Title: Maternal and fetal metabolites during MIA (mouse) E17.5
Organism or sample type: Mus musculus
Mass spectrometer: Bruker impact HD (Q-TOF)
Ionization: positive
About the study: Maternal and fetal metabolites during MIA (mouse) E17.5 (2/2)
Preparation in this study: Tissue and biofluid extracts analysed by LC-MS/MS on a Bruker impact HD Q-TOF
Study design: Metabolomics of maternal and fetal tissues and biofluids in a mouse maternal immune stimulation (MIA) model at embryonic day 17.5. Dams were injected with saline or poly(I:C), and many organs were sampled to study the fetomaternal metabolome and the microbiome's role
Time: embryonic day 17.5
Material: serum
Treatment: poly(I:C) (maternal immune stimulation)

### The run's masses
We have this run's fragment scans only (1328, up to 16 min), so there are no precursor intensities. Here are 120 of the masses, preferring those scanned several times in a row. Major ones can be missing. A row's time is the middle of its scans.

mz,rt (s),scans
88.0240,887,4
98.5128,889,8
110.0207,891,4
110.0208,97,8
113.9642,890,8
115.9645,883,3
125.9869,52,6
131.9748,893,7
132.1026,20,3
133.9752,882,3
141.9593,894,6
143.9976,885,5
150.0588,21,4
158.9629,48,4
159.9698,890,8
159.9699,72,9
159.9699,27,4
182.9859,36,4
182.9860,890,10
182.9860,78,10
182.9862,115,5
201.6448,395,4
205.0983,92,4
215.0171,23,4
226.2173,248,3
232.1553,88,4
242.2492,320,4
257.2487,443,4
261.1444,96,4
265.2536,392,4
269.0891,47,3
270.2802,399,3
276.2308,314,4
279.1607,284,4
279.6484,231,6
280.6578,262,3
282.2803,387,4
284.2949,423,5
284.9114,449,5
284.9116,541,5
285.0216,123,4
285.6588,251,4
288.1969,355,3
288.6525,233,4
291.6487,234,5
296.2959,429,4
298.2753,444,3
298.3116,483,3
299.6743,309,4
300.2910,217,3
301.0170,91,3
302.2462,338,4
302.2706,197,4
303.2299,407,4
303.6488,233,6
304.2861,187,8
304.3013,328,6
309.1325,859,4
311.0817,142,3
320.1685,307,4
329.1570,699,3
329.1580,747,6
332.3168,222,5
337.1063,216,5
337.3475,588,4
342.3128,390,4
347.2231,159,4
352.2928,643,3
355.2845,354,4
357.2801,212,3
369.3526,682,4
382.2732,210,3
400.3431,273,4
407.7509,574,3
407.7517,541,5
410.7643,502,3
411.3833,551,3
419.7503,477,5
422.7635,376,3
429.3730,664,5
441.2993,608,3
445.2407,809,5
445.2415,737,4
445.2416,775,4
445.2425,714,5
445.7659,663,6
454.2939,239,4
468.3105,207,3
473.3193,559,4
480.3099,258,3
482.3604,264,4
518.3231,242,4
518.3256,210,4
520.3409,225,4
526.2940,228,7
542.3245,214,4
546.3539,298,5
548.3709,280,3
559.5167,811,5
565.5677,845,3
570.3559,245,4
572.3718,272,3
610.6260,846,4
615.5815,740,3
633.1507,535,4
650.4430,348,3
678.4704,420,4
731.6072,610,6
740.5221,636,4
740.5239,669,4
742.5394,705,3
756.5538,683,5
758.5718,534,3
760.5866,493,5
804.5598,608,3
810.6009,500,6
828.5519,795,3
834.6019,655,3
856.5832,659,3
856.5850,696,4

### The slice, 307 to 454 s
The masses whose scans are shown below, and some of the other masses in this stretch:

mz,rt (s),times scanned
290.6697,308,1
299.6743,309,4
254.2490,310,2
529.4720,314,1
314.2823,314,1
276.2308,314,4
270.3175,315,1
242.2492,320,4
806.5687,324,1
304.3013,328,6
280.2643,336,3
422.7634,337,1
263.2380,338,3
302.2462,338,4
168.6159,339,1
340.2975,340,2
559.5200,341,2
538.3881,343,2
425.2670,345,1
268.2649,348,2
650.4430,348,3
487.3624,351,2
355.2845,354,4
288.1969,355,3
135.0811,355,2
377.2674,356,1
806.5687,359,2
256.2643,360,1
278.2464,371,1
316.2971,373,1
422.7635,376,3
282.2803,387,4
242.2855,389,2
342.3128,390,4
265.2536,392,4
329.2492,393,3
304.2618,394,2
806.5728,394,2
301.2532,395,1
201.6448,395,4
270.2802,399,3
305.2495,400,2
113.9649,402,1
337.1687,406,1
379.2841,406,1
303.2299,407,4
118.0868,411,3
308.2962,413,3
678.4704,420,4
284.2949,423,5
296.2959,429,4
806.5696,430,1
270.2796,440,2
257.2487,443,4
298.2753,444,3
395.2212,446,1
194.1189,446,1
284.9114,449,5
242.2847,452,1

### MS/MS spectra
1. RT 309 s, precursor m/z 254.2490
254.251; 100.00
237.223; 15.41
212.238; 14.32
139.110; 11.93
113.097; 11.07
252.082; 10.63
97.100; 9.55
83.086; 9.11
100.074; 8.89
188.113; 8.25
Best ion formula, uncertain: C16H32NO+.

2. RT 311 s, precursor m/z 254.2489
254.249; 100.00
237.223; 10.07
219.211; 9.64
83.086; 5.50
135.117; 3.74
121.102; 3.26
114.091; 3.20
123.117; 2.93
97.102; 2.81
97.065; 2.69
Ion formula C16H32NO+; adduct and structure open.
Peak assignments: 254.249 = C16H32NO+ precursor | 237.223 = C16H29O+ | 219.211 = C16H27+ | 135.117 = C10H15+ | 123.117 = C9H15+ | 121.102 = C9H13+ | 114.091 = C6H12NO+ | 97.102 = C7H13+ | 97.065 = C6H9O+ | 83.086 = C6H11+

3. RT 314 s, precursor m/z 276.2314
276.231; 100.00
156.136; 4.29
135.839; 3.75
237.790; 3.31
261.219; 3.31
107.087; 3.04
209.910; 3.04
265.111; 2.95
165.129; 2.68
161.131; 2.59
Ion formula C16H31NNaO+; adduct and structure open. Another ion of the same compound would help confirm this.

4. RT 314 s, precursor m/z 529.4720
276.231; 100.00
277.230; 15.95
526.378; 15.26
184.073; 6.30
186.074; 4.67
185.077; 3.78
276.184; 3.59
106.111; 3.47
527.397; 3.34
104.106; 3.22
Probably FA 16:1 amide, C16H31NO, as [2M+Na]+. Another ion of the same compound would help confirm this.
Peak assignments: 277.230 = C17H29N2O+

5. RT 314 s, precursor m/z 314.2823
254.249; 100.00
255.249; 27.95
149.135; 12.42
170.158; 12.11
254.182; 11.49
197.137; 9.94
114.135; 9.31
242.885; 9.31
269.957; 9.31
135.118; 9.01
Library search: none. No confident formula.

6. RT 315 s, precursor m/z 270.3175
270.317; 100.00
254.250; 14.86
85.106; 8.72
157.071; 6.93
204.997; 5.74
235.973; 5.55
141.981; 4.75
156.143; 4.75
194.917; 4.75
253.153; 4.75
Best ion formula, uncertain: C18H40N+. This scan alone may not settle the call.

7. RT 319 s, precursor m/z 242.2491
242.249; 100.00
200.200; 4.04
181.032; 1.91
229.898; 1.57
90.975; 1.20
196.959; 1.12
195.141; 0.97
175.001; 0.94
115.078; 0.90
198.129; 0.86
Best ion formula, uncertain: C15H32NO+.

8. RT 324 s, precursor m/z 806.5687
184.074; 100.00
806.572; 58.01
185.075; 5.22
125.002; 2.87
Level 3: PC 38:6 | C46H80NO8P | [M+H]+.
Peak assignments: 806.572 = C46H81NO8P+ precursor | 184.074 = C5H15NO4P+

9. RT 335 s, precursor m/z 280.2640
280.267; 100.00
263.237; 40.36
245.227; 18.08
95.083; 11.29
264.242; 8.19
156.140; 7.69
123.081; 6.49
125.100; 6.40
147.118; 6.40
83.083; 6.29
Tentatively the lipid FA 18:2 amide (C18H33NO, [M+H]+).
Peak assignments: 280.267 = C18H34NO+ precursor | 263.237 = C18H31O+ | 245.227 = C18H29+ | 156.140 = C9H18NO+ | 147.118 = C11H15+ | 123.081 = C8H11O+

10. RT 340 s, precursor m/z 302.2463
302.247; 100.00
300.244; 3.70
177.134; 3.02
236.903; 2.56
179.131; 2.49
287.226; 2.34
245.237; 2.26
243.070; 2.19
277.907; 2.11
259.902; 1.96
Comes out with scan 9, and together they fit one molecule, C18H33NO, as [M+H]+ there and [M+Na]+ here. The ion is then C18H33NNaO+.

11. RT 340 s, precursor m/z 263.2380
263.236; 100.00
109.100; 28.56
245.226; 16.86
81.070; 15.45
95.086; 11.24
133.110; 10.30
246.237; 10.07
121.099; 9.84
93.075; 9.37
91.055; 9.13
Comes out with scan 9, and together they fit one molecule, C18H33NO, as [M+H]+ there and [M+H-NH3]+ here. That would make the ion C18H31O+.

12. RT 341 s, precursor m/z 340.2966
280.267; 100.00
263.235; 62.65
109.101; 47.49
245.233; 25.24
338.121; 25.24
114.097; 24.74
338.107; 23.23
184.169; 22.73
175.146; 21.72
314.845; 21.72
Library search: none. Tentative formulas, best first: C19H38N3O2+, score 0.15.

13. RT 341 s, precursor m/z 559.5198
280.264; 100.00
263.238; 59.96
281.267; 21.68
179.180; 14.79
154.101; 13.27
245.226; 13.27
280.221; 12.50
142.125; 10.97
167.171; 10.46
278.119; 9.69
Elutes with scan 9, and together they fit one molecule, C18H33NO, as [M+H]+ there and [2M+H]+ here. Tentatively the lipid FA 18:2 amide (C18H33NO, [2M+H]+). Another ion of the same compound would help confirm this.
Peak assignments: 280.264 = C18H34NO+ | 263.238 = C18H31O+ | 245.226 = C18H29+ | 179.180 = C13H23+

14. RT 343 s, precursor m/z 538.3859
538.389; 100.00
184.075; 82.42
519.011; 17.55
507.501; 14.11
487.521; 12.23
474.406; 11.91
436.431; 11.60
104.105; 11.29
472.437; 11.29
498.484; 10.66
C27H57NO7P+; most likely C27H56NO7P as [M+H]+. No structure assigned.

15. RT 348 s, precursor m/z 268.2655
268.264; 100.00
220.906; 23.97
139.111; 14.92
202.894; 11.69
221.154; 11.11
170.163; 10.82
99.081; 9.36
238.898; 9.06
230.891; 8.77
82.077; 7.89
Ion formula C17H34NO+; adduct and structure open. This scan alone may not settle the call.

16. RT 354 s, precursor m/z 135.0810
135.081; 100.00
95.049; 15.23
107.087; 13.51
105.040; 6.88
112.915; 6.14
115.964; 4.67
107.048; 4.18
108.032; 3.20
Ion formula C9H11O+; adduct and structure open.
Possible structures for C9H10O [M+H]+ (probability): 0.06 7,8-dihydro-6H-isochromene, C1=CC2=CCCCC2=CO1 | 0.04 5,6-dihydro-4H-cyclohepta[b]furan, C1=Cc2occc2CCC1 | 0.03 7-ethenylbicyclo[3.2.0]hept-1-en-6-one, C=CC1C(=O)C2CCC=C12 | 0.87 other
Peak assignments: 135.081 = C9H11O+ precursor | 107.087 = C8H11+ | 107.048 = C7H7O+ | 95.049 = C6H7O+

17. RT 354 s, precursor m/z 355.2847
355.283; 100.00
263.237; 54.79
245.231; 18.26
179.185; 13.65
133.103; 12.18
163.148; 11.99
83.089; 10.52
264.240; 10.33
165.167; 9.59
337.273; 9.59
Probably MG 18:2, C21H38O4, as [M+H]+.
Peak assignments: 355.283 = C21H39O4+ precursor | 337.273 = C21H37O3+ | 263.237 = C18H31O+ | 163.148 = C12H19+ | 133.103 = C10H13+

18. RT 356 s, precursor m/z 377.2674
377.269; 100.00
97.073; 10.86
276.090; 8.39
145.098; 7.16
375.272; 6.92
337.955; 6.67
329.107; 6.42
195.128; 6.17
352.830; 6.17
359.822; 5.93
Comes out with scan 17, and together they fit one molecule, C21H38O4, as [M+H]+ there and [M+Na]+ here. Going by this scan only: Best ion formula, uncertain: C23H37O4+. This scan alone may not settle the call.

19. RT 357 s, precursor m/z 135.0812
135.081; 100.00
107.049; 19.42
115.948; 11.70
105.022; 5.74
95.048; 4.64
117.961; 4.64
Best ion formula, uncertain: C9H11O+.

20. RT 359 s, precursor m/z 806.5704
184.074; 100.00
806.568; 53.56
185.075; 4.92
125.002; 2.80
phosphatidylcholine; PC 38:6; C46H80NO8P; [M+H]+. Only the total of carbons and double bonds is known.
Peak assignments: 806.568 = C46H81NO8P+ precursor | 184.074 = C5H15NO4P+

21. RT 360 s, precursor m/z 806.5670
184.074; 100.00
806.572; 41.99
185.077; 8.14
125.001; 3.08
C46H81NO8P+; most likely C46H80NO8P as [M+H]+. No structure assigned.
Peak assignments: 806.572 = C46H81NO8P+ precursor | 184.074 = C5H15NO4P+

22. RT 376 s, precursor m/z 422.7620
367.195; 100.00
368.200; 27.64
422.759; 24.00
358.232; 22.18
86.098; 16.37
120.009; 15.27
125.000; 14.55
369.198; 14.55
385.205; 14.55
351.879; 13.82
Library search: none. No confident formula.

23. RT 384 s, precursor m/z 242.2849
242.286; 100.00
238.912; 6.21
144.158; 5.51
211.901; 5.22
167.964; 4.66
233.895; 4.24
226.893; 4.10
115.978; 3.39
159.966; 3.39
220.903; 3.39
Best ion formula, uncertain: C16H36N+.

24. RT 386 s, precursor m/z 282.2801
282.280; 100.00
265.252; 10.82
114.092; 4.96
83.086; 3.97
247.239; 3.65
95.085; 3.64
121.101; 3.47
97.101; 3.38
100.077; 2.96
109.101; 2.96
Ion formula C18H36NO+; adduct and structure open.
Peak assignments: 282.280 = C18H36NO+ precursor | 265.252 = C18H33O+ | 121.101 = C9H13+ | 114.092 = C6H12NO+ | 109.101 = C8H13+ | 100.077 = C5H10NO+ | 97.101 = C7H13+ | 95.085 = C7H11+ | 83.086 = C6H11+

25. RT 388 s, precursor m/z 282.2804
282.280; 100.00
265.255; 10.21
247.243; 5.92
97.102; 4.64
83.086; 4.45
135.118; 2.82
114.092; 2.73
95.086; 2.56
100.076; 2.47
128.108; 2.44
Ion formula C18H36NO+; adduct and structure open. Likely class: Fatty Acyls.
Peak assignments: 282.280 = C18H36NO+ precursor | 265.255 = C18H33O+ | 247.243 = C18H31+ | 135.118 = C10H15+ | 128.108 = C7H14NO+ | 114.092 = C6H12NO+ | 100.076 = C5H10NO+ | 97.102 = C7H13+ | 95.086 = C7H11+ | 83.086 = C6H11+

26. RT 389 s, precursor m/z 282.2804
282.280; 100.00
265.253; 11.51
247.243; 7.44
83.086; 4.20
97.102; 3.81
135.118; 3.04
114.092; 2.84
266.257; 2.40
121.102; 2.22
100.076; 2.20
Ion formula C18H36NO+; adduct and structure open.
Peak assignments: 282.280 = C18H36NO+ precursor | 265.253 = C18H33O+ | 247.243 = C18H31+ | 135.118 = C10H15+ | 121.102 = C9H13+ | 114.092 = C6H12NO+ | 100.076 = C5H10NO+ | 97.102 = C7H13+ | 83.086 = C6H11+

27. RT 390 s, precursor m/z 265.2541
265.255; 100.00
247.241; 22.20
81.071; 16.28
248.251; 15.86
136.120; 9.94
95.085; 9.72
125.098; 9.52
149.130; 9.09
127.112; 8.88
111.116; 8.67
Best ion formula, uncertain: C18H33O+.

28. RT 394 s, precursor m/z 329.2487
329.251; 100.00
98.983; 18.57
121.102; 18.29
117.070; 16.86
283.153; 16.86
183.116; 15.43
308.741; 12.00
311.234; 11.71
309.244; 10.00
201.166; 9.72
Best ion formula, uncertain: C22H33O2+.

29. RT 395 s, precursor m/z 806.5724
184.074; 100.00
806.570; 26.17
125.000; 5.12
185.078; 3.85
[M+H]+ of PC 38:6, C46H80NO8P (rule-based lipid annotation).
Peak assignments: 806.570 = C46H81NO8P+ precursor | 184.074 = C5H15NO4P+ | 125.000 = C2H6O4P+

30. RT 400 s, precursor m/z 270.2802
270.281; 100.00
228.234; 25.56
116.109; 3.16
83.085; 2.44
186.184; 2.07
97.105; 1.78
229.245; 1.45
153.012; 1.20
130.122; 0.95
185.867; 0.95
C17H36NO+; most likely C17H35NO as [M+H]+. No structure assigned.
Possible structures for C17H35NO [M+H]+ (probability): 0.16 N-propyltetradecanamide, CCCCCCCCCCCCCC(=O)NCCC | 0.84 other
Peak assignments: 270.281 = C17H36NO+ precursor | 228.234 = C14H30NO+ | 83.085 = C6H11+

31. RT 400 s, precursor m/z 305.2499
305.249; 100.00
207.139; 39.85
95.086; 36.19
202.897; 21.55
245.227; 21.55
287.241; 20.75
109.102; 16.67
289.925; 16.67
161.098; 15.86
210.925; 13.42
Best ion formula, uncertain: C20H33O2+.

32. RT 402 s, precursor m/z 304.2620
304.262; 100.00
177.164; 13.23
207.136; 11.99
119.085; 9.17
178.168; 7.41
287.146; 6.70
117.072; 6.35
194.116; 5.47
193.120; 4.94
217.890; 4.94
Ion formula C18H35NNaO+; adduct and structure open. Another ion of the same compound would help confirm this.

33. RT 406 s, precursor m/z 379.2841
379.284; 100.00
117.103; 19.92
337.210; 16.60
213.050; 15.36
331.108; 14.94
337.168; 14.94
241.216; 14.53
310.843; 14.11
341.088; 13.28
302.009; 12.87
Best ion formula, uncertain: C21H40NaO4+. Another ion of the same compound would help confirm this. Much of the strong signal is not assigned to this ion.

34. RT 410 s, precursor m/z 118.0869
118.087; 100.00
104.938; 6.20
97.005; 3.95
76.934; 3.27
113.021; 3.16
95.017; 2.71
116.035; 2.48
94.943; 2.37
Best ion formula, uncertain: C5H12NO2+.

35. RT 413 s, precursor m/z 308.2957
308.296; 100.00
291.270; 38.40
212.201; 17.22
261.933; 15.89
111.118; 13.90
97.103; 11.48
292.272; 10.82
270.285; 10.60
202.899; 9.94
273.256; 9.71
Tentatively the lipid FA 20:2 amide (C20H37NO, [M+H]+).

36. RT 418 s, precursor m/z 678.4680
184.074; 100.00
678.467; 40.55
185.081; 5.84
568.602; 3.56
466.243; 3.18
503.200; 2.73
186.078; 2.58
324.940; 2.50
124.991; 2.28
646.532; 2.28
C35H69NO9P+; most likely C35H68NO9P as [M+H]+. No structure assigned. This scan alone may not settle the call.
Peak assignments: 678.467 = C35H69NO9P+ precursor | 185.081 = C9H13O4+ | 184.074 = C5H15NO4P+

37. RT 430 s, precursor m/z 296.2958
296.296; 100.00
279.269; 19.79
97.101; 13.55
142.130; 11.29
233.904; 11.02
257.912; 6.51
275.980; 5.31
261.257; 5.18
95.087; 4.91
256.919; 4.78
Best ion formula, uncertain: C19H38NO+.

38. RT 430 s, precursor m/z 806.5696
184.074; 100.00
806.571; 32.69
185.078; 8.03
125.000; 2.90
PC 38:6, C46H80NO8P, [M+H]+; phosphatidylcholine by its class-specific fragments.
Peak assignments: 806.571 = C46H81NO8P+ precursor | 184.074 = C5H15NO4P+

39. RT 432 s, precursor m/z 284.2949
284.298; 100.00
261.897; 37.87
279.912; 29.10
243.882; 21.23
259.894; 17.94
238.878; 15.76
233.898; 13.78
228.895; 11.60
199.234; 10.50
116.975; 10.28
Best ion formula, uncertain: C18H38NO+. Much of the strong signal is not assigned to this ion.

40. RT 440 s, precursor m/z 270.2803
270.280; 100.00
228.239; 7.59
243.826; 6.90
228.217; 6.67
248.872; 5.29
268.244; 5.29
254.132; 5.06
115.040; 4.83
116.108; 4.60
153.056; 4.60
Best ion formula, uncertain: C17H36NO+. This scan alone may not settle the call.

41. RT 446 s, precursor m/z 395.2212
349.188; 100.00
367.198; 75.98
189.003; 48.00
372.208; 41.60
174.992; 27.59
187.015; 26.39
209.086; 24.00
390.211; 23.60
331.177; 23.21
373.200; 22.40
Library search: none. No confident formula.

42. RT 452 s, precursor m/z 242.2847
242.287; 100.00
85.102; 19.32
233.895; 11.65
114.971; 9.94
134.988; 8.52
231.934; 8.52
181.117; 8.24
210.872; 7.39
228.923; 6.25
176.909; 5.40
Ion formula C16H36N+; adduct and structure open.

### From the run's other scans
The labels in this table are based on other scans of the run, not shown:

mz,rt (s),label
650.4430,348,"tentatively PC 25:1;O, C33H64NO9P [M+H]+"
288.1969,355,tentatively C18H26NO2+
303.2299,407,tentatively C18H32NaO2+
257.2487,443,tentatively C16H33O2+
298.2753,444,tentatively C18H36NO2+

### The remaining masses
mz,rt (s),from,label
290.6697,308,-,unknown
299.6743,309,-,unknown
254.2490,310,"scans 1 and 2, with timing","probably [M+H]+ of the molecule that gives 529.4720 (likely FA 16:1 amide), usually a lab contaminant"
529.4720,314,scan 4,"likely FA 16:1 amide, C16H31NO [2M+Na]+, usually a lab contaminant"
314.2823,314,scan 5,unknown
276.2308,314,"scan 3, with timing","probably [M+Na]+ of the molecule that gives 529.4720 (likely FA 16:1 amide), usually a lab contaminant"
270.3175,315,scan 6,tentatively C18H40N+
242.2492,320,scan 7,tentatively C15H32NO+
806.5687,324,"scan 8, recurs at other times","PC 38:6, C46H80NO8P [M+H]+ (perhaps background, or a peak's tail)"
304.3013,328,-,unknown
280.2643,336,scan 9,"tentatively FA 18:2 amide, C18H33NO [M+H]+"
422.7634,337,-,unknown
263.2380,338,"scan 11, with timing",probably [M+H-NH3]+ of the molecule that gives 280.2643 (tentatively FA 18:2 amide)
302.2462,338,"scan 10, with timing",probably [M+Na]+ of the molecule that gives 280.2643 (tentatively FA 18:2 amide)
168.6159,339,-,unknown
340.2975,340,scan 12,unknown
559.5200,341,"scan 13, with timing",probably [2M+H]+ of the molecule that gives 280.2643 (tentatively FA 18:2 amide)
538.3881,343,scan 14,probably C27H56NO7P [M+H]+
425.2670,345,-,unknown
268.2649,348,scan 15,probably C17H34NO+
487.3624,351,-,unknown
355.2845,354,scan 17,"likely MG 18:2, C21H38O4 [M+H]+"
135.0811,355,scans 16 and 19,C9H11O+
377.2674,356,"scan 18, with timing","tentatively C23H37O4+, though it may just be [M+Na]+ of the molecule that gives 355.2845 (likely MG 18:2)"
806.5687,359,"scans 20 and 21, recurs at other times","PC 38:6, C46H80NO8P [M+H]+ (perhaps background, or a peak's tail)"
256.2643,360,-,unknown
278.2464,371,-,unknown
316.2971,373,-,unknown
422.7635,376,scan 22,unknown
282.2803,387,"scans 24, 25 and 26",C18H36NO+
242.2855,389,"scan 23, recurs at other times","tentatively C16H36N+ (perhaps background, or a peak's tail)"
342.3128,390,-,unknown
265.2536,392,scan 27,tentatively C18H33O+
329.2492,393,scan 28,tentatively C22H33O2+
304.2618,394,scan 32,probably C18H35NNaO+
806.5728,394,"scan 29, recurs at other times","PC 38:6, C46H80NO8P [M+H]+ (perhaps background, or a peak's tail)"
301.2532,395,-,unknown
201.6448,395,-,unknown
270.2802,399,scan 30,probably C17H35NO [M+H]+
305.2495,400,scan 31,tentatively C20H33O2+
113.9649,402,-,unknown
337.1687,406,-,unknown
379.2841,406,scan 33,tentatively C21H40NaO4+ (the spectrum may be mixed)
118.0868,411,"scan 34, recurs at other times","tentatively C5H12NO2+ (perhaps background, or a peak's tail)"
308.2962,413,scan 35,"tentatively FA 20:2 amide, C20H37NO [M+H]+"
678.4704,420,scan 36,probably C35H68NO9P [M+H]+
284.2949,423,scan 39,tentatively C18H38NO+ (the spectrum may be mixed)
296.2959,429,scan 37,tentatively C19H38NO+
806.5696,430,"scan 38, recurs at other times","PC 38:6, C46H80NO8P [M+H]+ (perhaps background, or a peak's tail)"
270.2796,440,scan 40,tentatively C17H36NO+
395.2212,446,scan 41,unknown
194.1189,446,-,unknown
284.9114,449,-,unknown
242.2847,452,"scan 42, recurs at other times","probably C16H36N+ (perhaps background, or a peak's tail)"

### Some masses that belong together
- At 314 s, 3 masses probably come from one molecule, likely FA 16:1 amide (C16H31NO), usually a lab contaminant: 529.4720 [2M+Na]+, 254.2490 [M+H]+ and 276.2308 [M+Na]+.
- At 336 s, 4 masses probably come from one molecule, tentatively FA 18:2 amide (C18H33NO): 280.2643 [M+H]+, 302.2462 [M+Na]+, 559.5200 [2M+H]+ and 263.2380 [M+H-NH3]+.